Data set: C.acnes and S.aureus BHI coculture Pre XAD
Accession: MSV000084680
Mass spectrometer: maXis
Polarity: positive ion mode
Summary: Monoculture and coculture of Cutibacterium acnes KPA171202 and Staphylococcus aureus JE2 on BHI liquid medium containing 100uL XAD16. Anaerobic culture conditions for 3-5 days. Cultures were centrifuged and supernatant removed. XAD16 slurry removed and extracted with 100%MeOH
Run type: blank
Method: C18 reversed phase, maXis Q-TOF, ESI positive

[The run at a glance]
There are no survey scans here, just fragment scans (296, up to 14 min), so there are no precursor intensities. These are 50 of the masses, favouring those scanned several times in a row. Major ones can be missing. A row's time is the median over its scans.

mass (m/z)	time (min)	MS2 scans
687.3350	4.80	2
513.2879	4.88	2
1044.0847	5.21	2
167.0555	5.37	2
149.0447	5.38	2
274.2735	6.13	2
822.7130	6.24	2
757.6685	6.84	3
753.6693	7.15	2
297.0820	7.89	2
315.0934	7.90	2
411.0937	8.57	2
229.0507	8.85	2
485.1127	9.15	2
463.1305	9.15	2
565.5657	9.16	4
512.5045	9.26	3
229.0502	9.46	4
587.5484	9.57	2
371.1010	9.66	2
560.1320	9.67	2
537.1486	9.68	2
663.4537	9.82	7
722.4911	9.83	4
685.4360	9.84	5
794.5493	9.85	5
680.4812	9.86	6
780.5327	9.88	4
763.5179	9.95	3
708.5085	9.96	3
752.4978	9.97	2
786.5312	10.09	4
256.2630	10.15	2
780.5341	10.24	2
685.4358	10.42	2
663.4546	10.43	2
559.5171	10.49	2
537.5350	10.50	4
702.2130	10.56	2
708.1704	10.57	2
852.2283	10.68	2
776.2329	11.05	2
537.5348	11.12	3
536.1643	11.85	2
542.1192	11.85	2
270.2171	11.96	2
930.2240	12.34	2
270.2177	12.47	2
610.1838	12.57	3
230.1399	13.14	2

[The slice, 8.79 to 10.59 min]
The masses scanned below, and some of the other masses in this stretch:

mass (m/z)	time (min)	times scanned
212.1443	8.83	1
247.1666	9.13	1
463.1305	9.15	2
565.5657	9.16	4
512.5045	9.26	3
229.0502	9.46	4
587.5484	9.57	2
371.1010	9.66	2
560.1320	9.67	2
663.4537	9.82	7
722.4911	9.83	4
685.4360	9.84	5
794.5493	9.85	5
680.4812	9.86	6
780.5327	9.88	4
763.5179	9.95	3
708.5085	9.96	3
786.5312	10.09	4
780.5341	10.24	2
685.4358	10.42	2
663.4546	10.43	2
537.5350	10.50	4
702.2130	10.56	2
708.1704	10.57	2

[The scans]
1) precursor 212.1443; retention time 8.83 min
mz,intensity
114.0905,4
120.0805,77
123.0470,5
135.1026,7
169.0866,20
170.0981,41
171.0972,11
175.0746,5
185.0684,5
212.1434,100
Ion C15H18N+, likely [M+H]+ of C15H17N; structure open. Estimated probability 0.88. Class: Benzene and substituted derivatives. A better scan would help confirm this.
Peak assignments:
- m/z 120.0805 C8H10N+
- m/z 212.1434 C15H18N+ (precursor)
Possible structures for C15H17N [M+H]+ (probability):
- N-phenyl-4-propan-2-ylaniline, CC(C)c1ccc(Nc2ccccc2)cc1 (0.44)
- something else (0.56)

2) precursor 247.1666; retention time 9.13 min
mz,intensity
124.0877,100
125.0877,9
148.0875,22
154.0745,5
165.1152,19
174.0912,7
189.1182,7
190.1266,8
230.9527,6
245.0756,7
Tentative composition C12H19N6+. Another ion of the same compound would help confirm this. Estimated probability 0.70.
Peak assignments:
- m/z 124.0877 C6H10N3+
- m/z 148.0875 C8H10N3+

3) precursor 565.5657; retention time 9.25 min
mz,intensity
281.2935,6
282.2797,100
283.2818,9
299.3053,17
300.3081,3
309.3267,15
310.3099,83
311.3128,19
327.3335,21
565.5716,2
Likely N-[2-(hexadecanoylamino)ethyl]octadecanamide, CCCCCCCCCCCCCCCCCC(=O)NCCNC(=O)CCCCCCCCCCCCCCC or a close isomer (C36H72N2O2, [M+H]+). Estimated probability 0.73. Class: Fatty Acyls.
Peak assignments:
- m/z 282.2797 C18H36NO+
- m/z 299.3053 C18H39N2O+
- m/z 309.3267 C20H41N2+
- m/z 310.3099 C20H40NO+
- m/z 565.5716 C36H73N2O2+ (precursor)

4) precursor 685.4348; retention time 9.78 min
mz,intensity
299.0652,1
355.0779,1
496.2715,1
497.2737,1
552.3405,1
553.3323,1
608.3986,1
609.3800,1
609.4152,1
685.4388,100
Tentative composition C42H63NaO4P+. Another ion of the same compound would help confirm this.

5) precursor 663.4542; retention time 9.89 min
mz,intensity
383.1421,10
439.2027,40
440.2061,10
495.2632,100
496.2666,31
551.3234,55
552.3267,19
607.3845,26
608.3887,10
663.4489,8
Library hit: Tris(2,4-di-tert-butylphenyl)phosphate; C42H63O4P; [M+H]+; CC(C)(C)c1ccc(OP(=O)(Oc2ccc(C(C)(C)C)cc2C(C)(C)C)Oc2ccc(C(C)(C)C)cc2C(C)(C)C)c(C(C)(C)C)c1. Class: Organic acids and derivatives / Organic phosphoric acids and derivatives.
Peak assignments:
- m/z 383.1421 C22H24O4P+
- m/z 439.2027 C26H32O4P+
- m/z 495.2632 C30H40O4P+
- m/z 663.4489 C42H64O4P+ (precursor)

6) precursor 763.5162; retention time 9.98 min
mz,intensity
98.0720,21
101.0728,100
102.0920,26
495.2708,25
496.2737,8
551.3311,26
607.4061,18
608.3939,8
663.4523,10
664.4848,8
Low-mass fragments fit 102.0920 C5H12NO+.

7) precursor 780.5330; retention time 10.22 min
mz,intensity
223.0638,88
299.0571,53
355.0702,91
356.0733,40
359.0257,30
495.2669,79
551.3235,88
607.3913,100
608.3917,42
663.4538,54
Likely siloxane background ion. Estimated probability 0.95.

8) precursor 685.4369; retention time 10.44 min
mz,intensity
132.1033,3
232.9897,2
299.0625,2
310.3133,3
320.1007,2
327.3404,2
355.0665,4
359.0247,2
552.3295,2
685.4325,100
Tentative composition C42H63NaO4P+. Another ion of the same compound would help confirm this.

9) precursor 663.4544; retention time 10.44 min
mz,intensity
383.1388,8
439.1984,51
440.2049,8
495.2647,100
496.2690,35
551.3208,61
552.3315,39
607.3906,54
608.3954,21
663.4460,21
C42H63O4P, seen as [M+H]+. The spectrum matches Tris(2,4-di-tert-butylphenyl)phosphate, CC(C)(C)c1ccc(OP(=O)(Oc2ccc(C(C)(C)C)cc2C(C)(C)C)Oc2ccc(C(C)(C)C)cc2C(C)(C)C)c(C(C)(C)C)c1 (MSI level 2).
Peak assignments:
- m/z 383.1388 C22H24O4P+
- m/z 495.2647 C30H40O4P+
- m/z 607.3906 C38H56O4P+
- m/z 663.4460 C42H64O4P+ (precursor)

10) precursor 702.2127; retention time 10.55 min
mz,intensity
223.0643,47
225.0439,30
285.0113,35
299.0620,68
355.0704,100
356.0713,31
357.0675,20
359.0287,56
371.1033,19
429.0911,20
Likely siloxane background ion. Estimated probability 0.95.

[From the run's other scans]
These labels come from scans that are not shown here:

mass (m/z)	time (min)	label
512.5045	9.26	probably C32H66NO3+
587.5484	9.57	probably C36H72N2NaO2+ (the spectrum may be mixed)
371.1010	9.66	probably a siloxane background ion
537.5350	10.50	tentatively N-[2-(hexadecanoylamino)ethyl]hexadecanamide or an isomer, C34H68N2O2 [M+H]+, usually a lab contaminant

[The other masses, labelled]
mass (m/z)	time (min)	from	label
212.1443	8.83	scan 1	probably C15H17N [M+H]+
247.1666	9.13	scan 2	tentatively C12H19N6+
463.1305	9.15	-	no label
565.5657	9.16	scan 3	likely N-[2-(hexadecanoylamino)ethyl]octadecanamide or an isomer, C36H72N2O2 [M+H]+, usually a lab contaminant
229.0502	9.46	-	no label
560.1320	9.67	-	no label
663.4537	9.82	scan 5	putatively Tris(2,4-di-tert-butylphenyl)phosphate, C42H63O4P [M+H]+, usually a lab contaminant
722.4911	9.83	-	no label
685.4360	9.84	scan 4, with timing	probably [M+Na]+ of the molecule that gives 663.4537 (putatively Tris(2,4-di-tert-butylphenyl)phosphate), usually a lab contaminant
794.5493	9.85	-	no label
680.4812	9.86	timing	probably [M+NH4]+ of the molecule that gives 663.4537 (putatively Tris(2,4-di-tert-butylphenyl)phosphate), usually a lab contaminant
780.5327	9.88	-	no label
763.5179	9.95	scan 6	no label
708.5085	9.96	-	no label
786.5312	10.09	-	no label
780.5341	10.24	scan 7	probably a siloxane background ion
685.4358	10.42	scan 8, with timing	probably [M+Na]+ of the molecule that gives 663.4546 (putatively Tris(2,4-di-tert-butylphenyl)phosphate), usually a lab contaminant
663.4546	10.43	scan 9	putatively Tris(2,4-di-tert-butylphenyl)phosphate, C42H63O4P [M+H]+, usually a lab contaminant
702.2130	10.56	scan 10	probably a siloxane background ion
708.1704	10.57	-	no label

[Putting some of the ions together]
- At 9.82 min, 3 masses probably come from one molecule, putatively Tris(2,4-di-tert-butylphenyl)phosphate (C42H63O4P), usually a lab contaminant: 663.4537 [M+H]+, 685.4360 [M+Na]+ and 680.4812 [M+NH4]+.
- At 10.43 min, 2 masses probably come from one molecule, putatively Tris(2,4-di-tert-butylphenyl)phosphate (C42H63O4P), usually a lab contaminant: 663.4546 [M+H]+ and 685.4358 [M+Na]+.